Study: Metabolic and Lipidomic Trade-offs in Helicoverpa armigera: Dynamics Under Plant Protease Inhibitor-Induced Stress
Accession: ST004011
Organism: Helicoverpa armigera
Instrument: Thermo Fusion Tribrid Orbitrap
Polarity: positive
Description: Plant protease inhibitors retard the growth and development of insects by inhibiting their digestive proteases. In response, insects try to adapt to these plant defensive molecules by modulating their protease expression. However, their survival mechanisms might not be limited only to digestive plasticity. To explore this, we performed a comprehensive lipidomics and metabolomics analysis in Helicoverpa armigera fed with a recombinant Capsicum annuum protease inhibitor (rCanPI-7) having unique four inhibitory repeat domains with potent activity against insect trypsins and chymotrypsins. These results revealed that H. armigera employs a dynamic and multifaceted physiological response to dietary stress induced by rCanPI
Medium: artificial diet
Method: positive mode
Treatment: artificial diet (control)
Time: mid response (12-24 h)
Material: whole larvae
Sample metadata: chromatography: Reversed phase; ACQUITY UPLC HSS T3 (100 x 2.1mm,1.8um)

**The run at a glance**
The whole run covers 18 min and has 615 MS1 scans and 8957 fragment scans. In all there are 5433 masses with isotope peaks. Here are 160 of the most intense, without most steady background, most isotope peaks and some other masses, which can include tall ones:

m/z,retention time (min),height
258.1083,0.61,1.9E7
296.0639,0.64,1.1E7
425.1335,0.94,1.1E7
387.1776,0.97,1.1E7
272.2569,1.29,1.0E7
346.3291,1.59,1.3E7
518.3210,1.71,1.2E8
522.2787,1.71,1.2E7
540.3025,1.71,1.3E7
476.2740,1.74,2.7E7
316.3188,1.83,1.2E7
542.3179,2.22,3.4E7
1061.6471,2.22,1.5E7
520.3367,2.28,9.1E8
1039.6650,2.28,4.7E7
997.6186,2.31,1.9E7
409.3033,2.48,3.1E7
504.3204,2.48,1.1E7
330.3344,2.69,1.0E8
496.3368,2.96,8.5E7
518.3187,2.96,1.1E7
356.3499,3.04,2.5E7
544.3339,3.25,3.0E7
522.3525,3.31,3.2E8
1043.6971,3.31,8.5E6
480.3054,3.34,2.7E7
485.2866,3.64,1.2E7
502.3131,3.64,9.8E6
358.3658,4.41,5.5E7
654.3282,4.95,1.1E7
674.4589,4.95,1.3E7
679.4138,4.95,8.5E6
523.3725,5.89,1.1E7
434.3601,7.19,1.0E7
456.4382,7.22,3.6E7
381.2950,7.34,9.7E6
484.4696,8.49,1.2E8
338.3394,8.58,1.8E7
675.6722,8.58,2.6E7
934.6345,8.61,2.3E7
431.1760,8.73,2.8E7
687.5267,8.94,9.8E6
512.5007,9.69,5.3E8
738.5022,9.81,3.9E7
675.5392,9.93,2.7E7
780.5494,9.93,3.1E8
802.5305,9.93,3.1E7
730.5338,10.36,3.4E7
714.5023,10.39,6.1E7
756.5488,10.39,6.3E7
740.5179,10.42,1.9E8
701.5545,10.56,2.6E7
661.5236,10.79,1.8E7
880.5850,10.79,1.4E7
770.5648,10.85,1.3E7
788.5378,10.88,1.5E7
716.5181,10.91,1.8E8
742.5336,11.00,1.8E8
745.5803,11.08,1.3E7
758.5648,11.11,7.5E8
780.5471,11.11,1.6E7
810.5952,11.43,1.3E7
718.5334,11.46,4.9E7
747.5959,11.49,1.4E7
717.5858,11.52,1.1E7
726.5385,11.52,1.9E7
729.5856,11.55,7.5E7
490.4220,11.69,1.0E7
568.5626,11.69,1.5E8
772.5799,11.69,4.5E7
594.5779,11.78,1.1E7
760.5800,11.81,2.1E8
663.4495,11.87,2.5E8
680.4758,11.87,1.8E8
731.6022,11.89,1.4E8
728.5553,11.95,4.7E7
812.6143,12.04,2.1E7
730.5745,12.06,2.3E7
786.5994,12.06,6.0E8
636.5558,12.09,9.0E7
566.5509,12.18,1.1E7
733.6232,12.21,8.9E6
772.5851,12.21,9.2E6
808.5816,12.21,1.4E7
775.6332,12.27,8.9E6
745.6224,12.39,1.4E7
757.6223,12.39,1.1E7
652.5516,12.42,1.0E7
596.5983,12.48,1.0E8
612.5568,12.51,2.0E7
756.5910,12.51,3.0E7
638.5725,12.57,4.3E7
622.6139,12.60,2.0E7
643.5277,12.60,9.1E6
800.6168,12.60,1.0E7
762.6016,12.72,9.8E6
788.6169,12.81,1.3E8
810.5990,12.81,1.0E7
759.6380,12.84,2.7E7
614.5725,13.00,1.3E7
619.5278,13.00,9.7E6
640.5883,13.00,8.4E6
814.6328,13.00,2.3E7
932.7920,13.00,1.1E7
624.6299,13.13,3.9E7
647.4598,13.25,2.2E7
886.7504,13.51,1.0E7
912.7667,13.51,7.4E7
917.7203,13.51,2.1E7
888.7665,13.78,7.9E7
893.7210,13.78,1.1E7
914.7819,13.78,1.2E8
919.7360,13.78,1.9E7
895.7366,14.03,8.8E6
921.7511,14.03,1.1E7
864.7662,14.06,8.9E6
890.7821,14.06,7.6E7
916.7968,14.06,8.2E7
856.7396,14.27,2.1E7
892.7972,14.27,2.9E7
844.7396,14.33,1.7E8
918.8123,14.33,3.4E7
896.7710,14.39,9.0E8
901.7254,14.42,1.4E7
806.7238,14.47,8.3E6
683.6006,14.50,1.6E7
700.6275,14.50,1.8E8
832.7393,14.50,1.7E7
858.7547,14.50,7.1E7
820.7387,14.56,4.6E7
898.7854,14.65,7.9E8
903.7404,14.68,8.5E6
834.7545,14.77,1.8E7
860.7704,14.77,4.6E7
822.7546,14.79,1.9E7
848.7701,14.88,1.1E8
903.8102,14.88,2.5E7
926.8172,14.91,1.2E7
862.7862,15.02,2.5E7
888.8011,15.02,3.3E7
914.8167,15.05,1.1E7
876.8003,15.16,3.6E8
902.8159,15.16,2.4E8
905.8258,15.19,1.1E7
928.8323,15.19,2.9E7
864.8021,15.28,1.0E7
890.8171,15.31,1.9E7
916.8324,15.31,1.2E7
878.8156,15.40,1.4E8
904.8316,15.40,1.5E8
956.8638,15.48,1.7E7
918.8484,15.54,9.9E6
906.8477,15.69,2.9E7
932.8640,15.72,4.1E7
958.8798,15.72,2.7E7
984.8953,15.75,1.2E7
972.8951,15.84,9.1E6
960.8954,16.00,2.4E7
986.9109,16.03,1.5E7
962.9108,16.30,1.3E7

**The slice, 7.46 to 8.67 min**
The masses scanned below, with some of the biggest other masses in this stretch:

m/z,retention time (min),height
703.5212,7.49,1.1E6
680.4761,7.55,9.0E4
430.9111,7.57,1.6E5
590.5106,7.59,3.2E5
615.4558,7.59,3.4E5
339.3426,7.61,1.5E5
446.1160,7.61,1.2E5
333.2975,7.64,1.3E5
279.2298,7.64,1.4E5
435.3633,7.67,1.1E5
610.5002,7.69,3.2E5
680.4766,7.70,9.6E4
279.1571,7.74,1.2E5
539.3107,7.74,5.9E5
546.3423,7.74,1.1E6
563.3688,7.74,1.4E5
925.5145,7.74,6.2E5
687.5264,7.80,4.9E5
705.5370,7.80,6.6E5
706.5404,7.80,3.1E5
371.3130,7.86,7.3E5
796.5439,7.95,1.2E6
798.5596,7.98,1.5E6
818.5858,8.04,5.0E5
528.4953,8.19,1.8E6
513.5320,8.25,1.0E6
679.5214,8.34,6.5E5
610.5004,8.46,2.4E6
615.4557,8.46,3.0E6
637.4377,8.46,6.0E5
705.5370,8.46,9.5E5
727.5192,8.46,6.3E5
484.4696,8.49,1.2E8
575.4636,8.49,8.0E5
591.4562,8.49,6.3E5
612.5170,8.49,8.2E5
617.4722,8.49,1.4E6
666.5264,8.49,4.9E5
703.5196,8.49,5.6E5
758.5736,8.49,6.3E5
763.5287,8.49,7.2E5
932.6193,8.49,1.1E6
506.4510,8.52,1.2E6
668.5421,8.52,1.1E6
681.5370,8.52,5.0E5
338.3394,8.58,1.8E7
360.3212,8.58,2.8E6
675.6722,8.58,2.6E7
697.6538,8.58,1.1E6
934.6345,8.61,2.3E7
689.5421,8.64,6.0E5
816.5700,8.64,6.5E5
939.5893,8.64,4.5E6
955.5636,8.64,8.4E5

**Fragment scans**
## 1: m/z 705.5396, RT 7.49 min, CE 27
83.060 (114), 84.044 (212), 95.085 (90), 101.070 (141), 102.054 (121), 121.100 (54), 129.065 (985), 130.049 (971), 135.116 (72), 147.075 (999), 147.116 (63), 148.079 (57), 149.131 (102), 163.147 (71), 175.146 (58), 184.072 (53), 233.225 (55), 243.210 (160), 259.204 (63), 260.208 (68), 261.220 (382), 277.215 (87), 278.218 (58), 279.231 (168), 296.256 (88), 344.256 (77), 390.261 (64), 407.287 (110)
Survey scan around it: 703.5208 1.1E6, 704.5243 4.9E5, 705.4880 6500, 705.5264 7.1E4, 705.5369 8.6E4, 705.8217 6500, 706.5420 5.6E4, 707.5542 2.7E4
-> Best ion formula, uncertain: C41H73N2O7+. This ion alone may not settle the call. Confidence 0.68.
Annotated peaks:
- 407.287 C23H39N2O4+
- 390.261 C23H36NO4+
- 344.256 C22H34NO2+
- 296.256 C18H34NO2+
- 279.231 C18H31O2+
- 277.215 C18H29O2+
- 261.220 C18H29O+
- 259.204 C18H27O+
- 243.210 C18H27+
- 233.225 C17H29+
- 175.146 C13H19+
- 163.147 C12H19+
- 149.131 C11H17+
- 147.116 C11H15+
- 147.075 C5H11N2O3+
- 135.116 C10H15+
- 130.049 C5H8NO3+
- 129.065 C5H9N2O2+
- 121.100 C9H13+
- 102.054 C4H8NO2+
- 101.070 C4H9N2O+
- 95.085 C7H11+
- 84.044 C4H6NO+
- 83.060 C4H7N2+

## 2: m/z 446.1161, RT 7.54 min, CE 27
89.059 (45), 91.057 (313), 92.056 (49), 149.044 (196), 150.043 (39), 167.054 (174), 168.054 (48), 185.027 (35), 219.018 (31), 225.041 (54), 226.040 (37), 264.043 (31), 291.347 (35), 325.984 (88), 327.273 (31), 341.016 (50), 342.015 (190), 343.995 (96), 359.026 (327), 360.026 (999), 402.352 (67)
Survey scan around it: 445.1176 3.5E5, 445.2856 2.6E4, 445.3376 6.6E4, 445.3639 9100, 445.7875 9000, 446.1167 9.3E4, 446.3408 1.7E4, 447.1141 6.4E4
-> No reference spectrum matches. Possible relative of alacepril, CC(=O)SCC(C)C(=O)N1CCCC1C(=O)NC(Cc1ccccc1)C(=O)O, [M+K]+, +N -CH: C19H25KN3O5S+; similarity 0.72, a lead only. No formula scored well.

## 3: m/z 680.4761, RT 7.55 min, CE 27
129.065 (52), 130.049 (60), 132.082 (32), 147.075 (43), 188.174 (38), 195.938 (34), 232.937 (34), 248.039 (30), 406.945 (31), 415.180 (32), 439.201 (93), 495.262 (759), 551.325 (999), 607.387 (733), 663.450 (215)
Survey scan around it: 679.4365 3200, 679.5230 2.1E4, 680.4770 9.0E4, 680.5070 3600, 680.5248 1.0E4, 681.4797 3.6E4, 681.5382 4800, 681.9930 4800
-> [M+NH4]+ of C42H63O4P; probably Tris(2,4-di-tert-butylphenyl)phosphate, CC(C)(C)c1ccc(OP(=O)(Oc2ccc(C(C)(C)C)cc2C(C)(C)C)Oc2ccc(C(C)(C)C)cc2C(C)(C)C)c(C(C)(C)C)c1 or a near isomer. Confidence 0.74.
Candidates for C42H63O4P [M+NH4]+, with the chance of each:
- Tris(2,4-di-tert-butylphenyl)phosphate, CC(C)(C)c1ccc(OP(=O)(Oc2ccc(C(C)(C)C)cc2C(C)(C)C)Oc2ccc(C(C)(C)C)cc2C(C)(C)C)c(C(C)(C)C)c1: 35%
- tris(3,5-ditert-butylphenyl) phosphate, CC(C)(C)c1cc(OP(=O)(Oc2cc(C(C)(C)C)cc(C(C)(C)C)c2)Oc2cc(C(C)(C)C)cc(C(C)(C)C)c2)cc(C(C)(C)C)c1: 4%
- not listed: 61%
Annotated peaks:
- 663.450 C42H64O4P+ (NH3 lost)
- 607.387 C38H56O4P+ (C4H11N lost)
- 551.325 C34H48O4P+
- 495.262 C30H40O4P+
- 439.201 C26H32O4P+

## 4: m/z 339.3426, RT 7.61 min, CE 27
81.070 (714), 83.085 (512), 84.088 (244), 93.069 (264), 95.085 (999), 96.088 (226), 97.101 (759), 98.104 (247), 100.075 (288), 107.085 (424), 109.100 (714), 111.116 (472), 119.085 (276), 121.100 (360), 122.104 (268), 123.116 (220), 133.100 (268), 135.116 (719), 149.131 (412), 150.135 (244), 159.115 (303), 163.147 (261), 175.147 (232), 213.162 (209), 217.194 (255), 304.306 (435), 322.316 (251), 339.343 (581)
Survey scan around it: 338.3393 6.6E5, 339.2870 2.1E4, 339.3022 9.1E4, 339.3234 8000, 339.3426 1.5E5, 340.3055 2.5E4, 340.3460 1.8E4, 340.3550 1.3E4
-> A weak lead: FA 22:1 amide, C22H43NO, [M+H]+. The selected precursor is its M+1 isotope peak. Confidence 0.88.

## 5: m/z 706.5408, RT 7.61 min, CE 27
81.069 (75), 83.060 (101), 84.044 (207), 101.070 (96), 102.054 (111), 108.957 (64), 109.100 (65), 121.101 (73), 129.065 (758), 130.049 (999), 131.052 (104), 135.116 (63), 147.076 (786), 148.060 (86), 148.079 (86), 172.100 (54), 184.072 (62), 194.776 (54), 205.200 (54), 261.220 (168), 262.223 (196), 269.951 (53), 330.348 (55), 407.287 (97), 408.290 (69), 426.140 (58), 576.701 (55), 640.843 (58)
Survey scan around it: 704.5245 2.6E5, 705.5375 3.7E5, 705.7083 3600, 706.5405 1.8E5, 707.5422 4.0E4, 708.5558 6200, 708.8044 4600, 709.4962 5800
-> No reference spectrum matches. No formula scored well. Low-mass fragments fit 102.054 C4H8NO2+, 101.070 C4H9N2O+.

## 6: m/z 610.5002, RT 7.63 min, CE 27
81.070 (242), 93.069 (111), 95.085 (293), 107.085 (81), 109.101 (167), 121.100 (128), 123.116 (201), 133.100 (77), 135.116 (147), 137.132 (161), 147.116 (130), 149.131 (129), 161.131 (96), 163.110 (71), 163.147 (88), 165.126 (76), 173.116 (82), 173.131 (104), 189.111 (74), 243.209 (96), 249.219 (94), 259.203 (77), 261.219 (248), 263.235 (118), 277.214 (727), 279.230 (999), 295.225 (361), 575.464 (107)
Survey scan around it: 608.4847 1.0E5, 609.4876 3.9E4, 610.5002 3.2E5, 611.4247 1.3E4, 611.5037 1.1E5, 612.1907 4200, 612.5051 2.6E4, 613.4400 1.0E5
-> C36H68NO6+; most likely C36H64O6 as [M+NH4]+. No structure assigned. Confidence 0.73.
Annotated peaks:
- 575.464 C36H63O5+ (H2O + NH3 lost)
- 295.225 C18H31O3+
- 279.230 C18H31O2+
- 277.214 C18H29O2+
- 263.235 C18H31O+
- 261.219 C18H29O+
- 259.203 C18H27O+
- 249.219 C17H29O+
- 243.209 C18H27+
- 189.111 C9H17O4+
- 173.131 C13H17+
- 173.116 C9H17O3+
- 165.126 C11H17O+
- 163.147 C12H19+
- 163.110 C11H15O+
- 161.131 C12H17+
- 149.131 C11H17+
- 147.116 C11H15+
- 137.132 C10H17+
- 135.116 C10H15+
- 133.100 C10H13+
- 123.116 C9H15+
- 121.100 C9H13+
- 109.101 C8H13+
- 107.085 C8H11+
- 95.085 C7H11+
- 93.069 C7H9+
- 81.070 C6H9+

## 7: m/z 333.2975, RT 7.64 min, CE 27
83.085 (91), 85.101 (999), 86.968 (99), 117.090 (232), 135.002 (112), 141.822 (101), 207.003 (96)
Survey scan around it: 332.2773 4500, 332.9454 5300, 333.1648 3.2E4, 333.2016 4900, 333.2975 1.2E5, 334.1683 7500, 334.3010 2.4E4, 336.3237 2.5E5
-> C19H41O4+; most likely C19H40O4 as [M+H]+. No structure assigned. This scan alone may not settle the call. Confidence 0.72.
Annotated peaks:
- 117.090 C6H13O2+
- 85.101 C6H13+
- 83.085 C6H11+

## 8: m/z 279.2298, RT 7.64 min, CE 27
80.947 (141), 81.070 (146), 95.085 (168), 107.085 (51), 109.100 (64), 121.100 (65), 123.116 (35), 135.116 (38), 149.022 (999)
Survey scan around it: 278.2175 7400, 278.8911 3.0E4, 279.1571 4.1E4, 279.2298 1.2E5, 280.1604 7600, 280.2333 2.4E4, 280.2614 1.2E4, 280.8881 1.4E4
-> Best ion formula, uncertain: C18H31O2+. Some main peaks are unassigned, so the spectrum may be mixed.

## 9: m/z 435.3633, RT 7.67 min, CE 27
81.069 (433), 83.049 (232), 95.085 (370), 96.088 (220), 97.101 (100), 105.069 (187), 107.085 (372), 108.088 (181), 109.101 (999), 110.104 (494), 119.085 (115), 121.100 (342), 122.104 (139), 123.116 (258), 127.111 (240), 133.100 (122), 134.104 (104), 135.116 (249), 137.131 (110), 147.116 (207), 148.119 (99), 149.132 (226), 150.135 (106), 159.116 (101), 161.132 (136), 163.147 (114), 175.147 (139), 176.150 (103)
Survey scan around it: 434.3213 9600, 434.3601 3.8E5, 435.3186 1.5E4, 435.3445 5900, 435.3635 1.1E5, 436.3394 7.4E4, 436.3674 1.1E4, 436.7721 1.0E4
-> C27H48NO3+; most likely C27H44O3 as [M+NH4]+. No structure assigned. The selected precursor is its M+1 isotope peak. Confidence 0.72.

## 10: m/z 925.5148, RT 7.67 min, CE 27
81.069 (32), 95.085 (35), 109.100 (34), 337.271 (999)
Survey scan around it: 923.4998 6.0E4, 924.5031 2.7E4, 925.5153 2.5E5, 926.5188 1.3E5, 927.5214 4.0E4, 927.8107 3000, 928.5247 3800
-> [M+H]+ of C45H82O15P2; probably DLCL 36:4, CCCCCC=CC=CCCCCCCCCC(=O)OCC(O)COP(=O)(O)OCC(O)COP(=O)(O)OCC(O)COC(=O)CCCCCCCCC=CC=CCCCCC or a near isomer. Confidence 0.74.
Candidates for C45H82O15P2 [M+H]+, with the chance of each:
- DLCL 36:4, CCCCCC=CC=CCCCCCCCCC(=O)OCC(O)COP(=O)(O)OCC(O)COP(=O)(O)OCC(O)COC(=O)CCCCCCCCC=CC=CCCCCC: 39%
- not listed: 61%
Annotated peaks:
- 337.271 C21H37O3+

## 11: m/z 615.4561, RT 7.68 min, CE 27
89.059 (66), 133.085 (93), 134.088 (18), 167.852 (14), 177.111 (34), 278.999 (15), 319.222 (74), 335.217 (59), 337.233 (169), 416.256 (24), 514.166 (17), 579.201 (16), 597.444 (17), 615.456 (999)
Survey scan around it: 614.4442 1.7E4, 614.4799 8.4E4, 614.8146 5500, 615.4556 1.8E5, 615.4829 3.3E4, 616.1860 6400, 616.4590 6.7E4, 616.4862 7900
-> Best ion formula, uncertain: C36H64NaO6+. Confidence 0.53.
Annotated peaks:
- 615.456 C36H64NaO6+ precursor
- 597.444 C36H62NaO5+ (H2O lost)

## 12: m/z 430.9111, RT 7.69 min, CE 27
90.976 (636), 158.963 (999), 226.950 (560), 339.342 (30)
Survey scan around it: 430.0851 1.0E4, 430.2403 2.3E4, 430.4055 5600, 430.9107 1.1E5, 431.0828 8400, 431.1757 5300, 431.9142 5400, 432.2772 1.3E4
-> Likely salt cluster ion. Confidence 0.80.

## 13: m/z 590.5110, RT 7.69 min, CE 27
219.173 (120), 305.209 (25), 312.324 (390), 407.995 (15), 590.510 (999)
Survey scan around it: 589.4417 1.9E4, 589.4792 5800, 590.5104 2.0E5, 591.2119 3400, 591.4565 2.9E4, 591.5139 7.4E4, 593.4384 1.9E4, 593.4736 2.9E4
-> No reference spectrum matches. Tentative formulas, best first: C37H68NO4+, score 0.50.

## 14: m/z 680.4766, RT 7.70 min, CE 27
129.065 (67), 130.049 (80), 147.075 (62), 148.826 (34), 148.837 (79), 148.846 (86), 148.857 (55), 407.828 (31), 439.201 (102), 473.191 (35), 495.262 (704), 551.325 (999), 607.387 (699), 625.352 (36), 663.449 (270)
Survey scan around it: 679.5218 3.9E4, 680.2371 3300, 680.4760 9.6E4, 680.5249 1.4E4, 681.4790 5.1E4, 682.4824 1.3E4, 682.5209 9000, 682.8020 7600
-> [M+NH4]+ of C42H63O4P; probably Tris(2,4-di-tert-butylphenyl)phosphate, CC(C)(C)c1ccc(OP(=O)(Oc2ccc(C(C)(C)C)cc2C(C)(C)C)Oc2ccc(C(C)(C)C)cc2C(C)(C)C)c(C(C)(C)C)c1 or a near isomer. Confidence 0.73.
Candidates for C42H63O4P [M+NH4]+, with the chance of each:
- Tris(2,4-di-tert-butylphenyl)phosphate, CC(C)(C)c1ccc(OP(=O)(Oc2ccc(C(C)(C)C)cc2C(C)(C)C)Oc2ccc(C(C)(C)C)cc2C(C)(C)C)c(C(C)(C)C)c1: 34%
- tris(3,5-ditert-butylphenyl) phosphate, CC(C)(C)c1cc(OP(=O)(Oc2cc(C(C)(C)C)cc(C(C)(C)C)c2)Oc2cc(C(C)(C)C)cc(C(C)(C)C)c2)cc(C(C)(C)C)c1: 4%
- not listed: 62%
Annotated peaks:
- 663.449 C42H64O4P+ (NH3 lost)
- 607.387 C38H56O4P+ (C4H11N lost)
- 551.325 C34H48O4P+
- 495.262 C30H40O4P+
- 439.201 C26H32O4P+

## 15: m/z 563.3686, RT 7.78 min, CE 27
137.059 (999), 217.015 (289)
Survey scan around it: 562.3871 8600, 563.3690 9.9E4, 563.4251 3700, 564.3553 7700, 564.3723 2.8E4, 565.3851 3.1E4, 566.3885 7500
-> The ion is C28H55N2O7S+. This ion alone may not settle the call. Confidence 0.96.
Annotated peaks:
- 217.015 C8H9O5S+
- 137.059 C8H9O2+

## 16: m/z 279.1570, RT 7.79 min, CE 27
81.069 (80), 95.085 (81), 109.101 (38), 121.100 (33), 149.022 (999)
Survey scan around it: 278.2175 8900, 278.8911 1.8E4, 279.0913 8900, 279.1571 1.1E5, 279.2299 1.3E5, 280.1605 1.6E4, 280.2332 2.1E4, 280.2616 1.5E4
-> Formula C16H22O4, ion [M+H]+. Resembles Dibutyl phthalate (c1cccc(C(=O)OCCCC)c1C(=O)OCCCC) but not peak for peak; possibly an isomer.
Annotated peaks:
- 149.022 C8H5O3+
- 121.100 C9H13+
- 109.101 C8H13+
- 95.085 C7H11+
- 81.069 C6H9+

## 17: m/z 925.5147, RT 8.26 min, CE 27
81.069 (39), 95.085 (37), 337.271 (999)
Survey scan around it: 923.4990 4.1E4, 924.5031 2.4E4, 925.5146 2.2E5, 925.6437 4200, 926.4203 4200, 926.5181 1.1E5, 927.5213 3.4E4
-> [M+H]+ of C45H82O15P2; probably DLCL 36:4, CCCCCC=CC=CCCCCCCCCC(=O)OCC(O)COP(=O)(O)OCC(O)COP(=O)(O)OCC(O)COC(=O)CCCCCCCCC=CC=CCCCCC or a near isomer. Confidence 0.74.
Candidates for C45H82O15P2 [M+H]+, with the chance of each:
- DLCL 36:4, CCCCCC=CC=CCCCCCCCCC(=O)OCC(O)COP(=O)(O)OCC(O)COP(=O)(O)OCC(O)COC(=O)CCCCCCCCC=CC=CCCCCC: 39%
- not listed: 61%
Annotated peaks:
- 337.271 C21H37O3+

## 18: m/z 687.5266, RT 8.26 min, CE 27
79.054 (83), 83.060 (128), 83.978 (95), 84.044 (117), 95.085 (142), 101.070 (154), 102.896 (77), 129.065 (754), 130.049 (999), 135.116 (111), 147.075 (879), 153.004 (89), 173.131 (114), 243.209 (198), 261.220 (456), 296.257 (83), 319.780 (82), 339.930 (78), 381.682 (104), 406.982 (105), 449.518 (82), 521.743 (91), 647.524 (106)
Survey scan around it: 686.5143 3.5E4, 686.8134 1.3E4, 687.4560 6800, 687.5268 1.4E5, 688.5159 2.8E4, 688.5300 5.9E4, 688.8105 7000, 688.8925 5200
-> Tentatively CCCCCC=CCC=CCCCCCCCC(=O)OC(C)CCCC=CCC=CCCCCCCCC(=O)NC(CCC(N)=O)C(=O)O or a related isomer (C41H70N2O6, [M+H]+). Confidence 0.52.
Candidates for C41H70N2O6 [M+H]+, with the chance of each:
- CCCCCC=CCC=CCCCCCCCC(=O)OC(C)CCCC=CCC=CCCCCCCCC(=O)NC(CCC(N)=O)C(=O)O: 23%
- CCCCCC=CCC=CCCCCCCCC(=O)OC(C=CCC=CCCCCC)CCCCCCC(=O)NC(CCC(N)=O)C(=O)O (in silico): 4%
- not listed: 73%
Annotated peaks:
- 647.524 C40H71O6+ (CN2 lost)
- 296.257 C18H34NO2+
- 261.220 C18H29O+
- 243.209 C18H27+
- 173.131 C13H17+
- 147.075 C5H11N2O3+
- 135.116 C10H15+
- 130.049 C5H8NO3+
- 129.065 C5H9N2O2+
- 101.070 C4H9N2O+
- 95.085 C7H11+
- 84.044 C4H6NO+
- 83.060 C4H7N2+
- 79.054 C6H7+

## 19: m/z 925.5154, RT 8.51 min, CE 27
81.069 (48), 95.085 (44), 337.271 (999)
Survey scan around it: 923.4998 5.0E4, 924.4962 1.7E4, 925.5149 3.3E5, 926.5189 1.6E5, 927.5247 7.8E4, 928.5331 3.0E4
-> [M+H]+ of C45H82O15P2; probably DLCL 36:4, CCCCCC=CC=CCCCCCCCCC(=O)OCC(O)COP(=O)(O)OCC(O)COP(=O)(O)OCC(O)COC(=O)CCCCCCCCC=CC=CCCCCC or a near isomer. Confidence 0.74.
Candidates for C45H82O15P2 [M+H]+, with the chance of each:
- DLCL 36:4, CCCCCC=CC=CCCCCCCCCC(=O)OCC(O)COP(=O)(O)OCC(O)COP(=O)(O)OCC(O)COC(=O)CCCCCCCCC=CC=CCCCCC: 40%
- not listed: 60%
Annotated peaks:
- 337.271 C21H37O3+
- 95.085 C7H11+
- 81.069 C6H9+

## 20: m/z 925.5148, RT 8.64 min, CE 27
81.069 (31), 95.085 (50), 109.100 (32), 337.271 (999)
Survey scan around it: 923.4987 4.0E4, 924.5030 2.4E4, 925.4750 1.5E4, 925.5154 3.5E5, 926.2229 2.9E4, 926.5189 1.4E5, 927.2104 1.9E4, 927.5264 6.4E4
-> [M+H]+ of C45H82O15P2; probably DLCL 36:4, CCCCCC=CC=CCCCCCCCCC(=O)OCC(O)COP(=O)(O)OCC(O)COP(=O)(O)OCC(O)COC(=O)CCCCCCCCC=CC=CCCCCC or a near isomer. Confidence 0.74.
Candidates for C45H82O15P2 [M+H]+, with the chance of each:
- DLCL 36:4, CCCCCC=CC=CCCCCCCCCC(=O)OCC(O)COP(=O)(O)OCC(O)COP(=O)(O)OCC(O)COC(=O)CCCCCCCCC=CC=CCCCCC: 39%
- not listed: 61%
Annotated peaks:
- 337.271 C21H37O3+
- 95.085 C7H11+

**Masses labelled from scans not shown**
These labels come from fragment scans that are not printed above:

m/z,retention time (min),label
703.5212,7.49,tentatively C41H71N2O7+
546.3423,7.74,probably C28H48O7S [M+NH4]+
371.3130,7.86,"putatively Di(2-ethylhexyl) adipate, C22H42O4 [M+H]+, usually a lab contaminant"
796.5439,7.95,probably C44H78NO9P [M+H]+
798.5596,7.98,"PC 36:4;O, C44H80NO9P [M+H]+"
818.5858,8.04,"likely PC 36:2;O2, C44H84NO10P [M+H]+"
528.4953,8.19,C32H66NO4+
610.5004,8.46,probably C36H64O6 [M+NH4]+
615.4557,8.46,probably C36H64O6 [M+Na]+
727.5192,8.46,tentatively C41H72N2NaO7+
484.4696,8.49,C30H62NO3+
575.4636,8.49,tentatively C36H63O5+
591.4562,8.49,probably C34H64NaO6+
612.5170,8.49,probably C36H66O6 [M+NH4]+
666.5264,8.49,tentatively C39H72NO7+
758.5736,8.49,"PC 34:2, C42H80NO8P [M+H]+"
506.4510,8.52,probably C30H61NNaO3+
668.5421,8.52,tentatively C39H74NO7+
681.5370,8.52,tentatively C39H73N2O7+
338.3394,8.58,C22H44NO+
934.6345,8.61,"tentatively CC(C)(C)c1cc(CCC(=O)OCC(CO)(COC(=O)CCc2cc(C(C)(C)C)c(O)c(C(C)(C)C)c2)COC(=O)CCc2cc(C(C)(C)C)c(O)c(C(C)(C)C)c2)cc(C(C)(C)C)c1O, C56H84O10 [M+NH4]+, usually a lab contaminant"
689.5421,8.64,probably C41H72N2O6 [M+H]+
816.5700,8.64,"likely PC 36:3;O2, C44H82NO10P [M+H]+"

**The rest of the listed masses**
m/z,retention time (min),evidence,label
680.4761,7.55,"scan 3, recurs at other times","likely Tris(2,4-di-tert-butylphenyl)phosphate or an isomer, C42H63O4P [M+NH4]+, usually a lab contaminant (perhaps background, or a peak's tail)"
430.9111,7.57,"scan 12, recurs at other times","probably a salt cluster ion (perhaps background, or a peak's tail)"
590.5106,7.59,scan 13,unassigned
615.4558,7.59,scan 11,tentatively C36H64NaO6+
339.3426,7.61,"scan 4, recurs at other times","perhaps an isotope peak of C22H44NO+ (perhaps background, or a peak's tail)"
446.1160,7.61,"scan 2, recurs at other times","unassigned (perhaps background, or a peak's tail)"
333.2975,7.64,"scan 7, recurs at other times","probably C19H40O4 [M+H]+ (perhaps background, or a peak's tail)"
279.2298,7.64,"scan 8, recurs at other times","tentatively C18H31O2+ (the spectrum may be mixed) (perhaps background, or a peak's tail)"
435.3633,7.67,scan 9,perhaps an isotope peak of C27H48NO3+
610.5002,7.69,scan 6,probably C36H64O6 [M+NH4]+
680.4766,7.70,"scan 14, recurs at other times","likely Tris(2,4-di-tert-butylphenyl)phosphate or an isomer, C42H63O4P [M+NH4]+, usually a lab contaminant (perhaps background, or a peak's tail)"
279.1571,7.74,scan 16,"tentatively Dibutyl phthalate or an isomer, C16H22O4 [M+H]+, usually a lab contaminant"
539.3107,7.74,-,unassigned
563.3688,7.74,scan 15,probably C28H55N2O7S+
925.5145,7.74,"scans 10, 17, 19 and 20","likely DLCL 36:4 or an isomer, C45H82O15P2 [M+H]+"
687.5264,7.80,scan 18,"tentatively CCCCCC=CCC=CCCCCCCCC(=O)OC(C)CCCC=CCC=CCCCCCCCC(=O)NC(CCC(N)=O)C(=O)O or an isomer, C41H70N2O6 [M+H]+"
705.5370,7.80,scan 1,tentatively C41H73N2O7+
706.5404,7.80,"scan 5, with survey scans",probably an isotope peak of 705.5370
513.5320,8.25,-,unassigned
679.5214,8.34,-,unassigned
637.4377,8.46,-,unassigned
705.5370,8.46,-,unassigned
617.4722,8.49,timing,probably [M+Na]+ of the molecule that gives 612.5170 (C36H66O6)
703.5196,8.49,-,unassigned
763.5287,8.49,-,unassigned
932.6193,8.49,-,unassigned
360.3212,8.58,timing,probably [M+Na]+ of the molecule that gives 338.3394 (C22H43NO)
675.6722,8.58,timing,probably [2M+H]+ of the molecule that gives 338.3394 (C22H43NO)
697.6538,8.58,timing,probably [2M+Na]+ of the molecule that gives 338.3394 (C22H43NO)
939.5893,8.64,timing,"probably [M+Na]+ of the molecule that gives 934.6345 (C56H84O10), usually a lab contaminant"
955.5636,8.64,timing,"probably [M+K]+ of the molecule that gives 934.6345 (C56H84O10), usually a lab contaminant"

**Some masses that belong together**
- At 8.49 min, 2 masses probably come from one molecule, C36H66O6: 612.5170 [M+NH4]+ and 617.4722 [M+Na]+.
- At 8.58 min, 4 masses probably come from one molecule, C22H43NO: 338.3394 [M+H]+, 360.3212 [M+Na]+, 675.6722 [2M+H]+ and 697.6538 [2M+Na]+.
- At 8.61 min, 3 masses probably come from one molecule, tentatively CC(C)(C)c1cc(CCC(=O)OCC(CO)(COC(=O)CCc2cc(C(C)(C)C)c(O)c(C(C)(C)C)c2)COC(=O)CCc2cc(C(C)(C)C)c(O)c(C(C)(C)C)c2)cc(C(C)(C)C)c1O (C56H84O10), usually a lab contaminant: 934.6345 [M+NH4]+, 939.5893 [M+Na]+ and 955.5636 [M+K]+.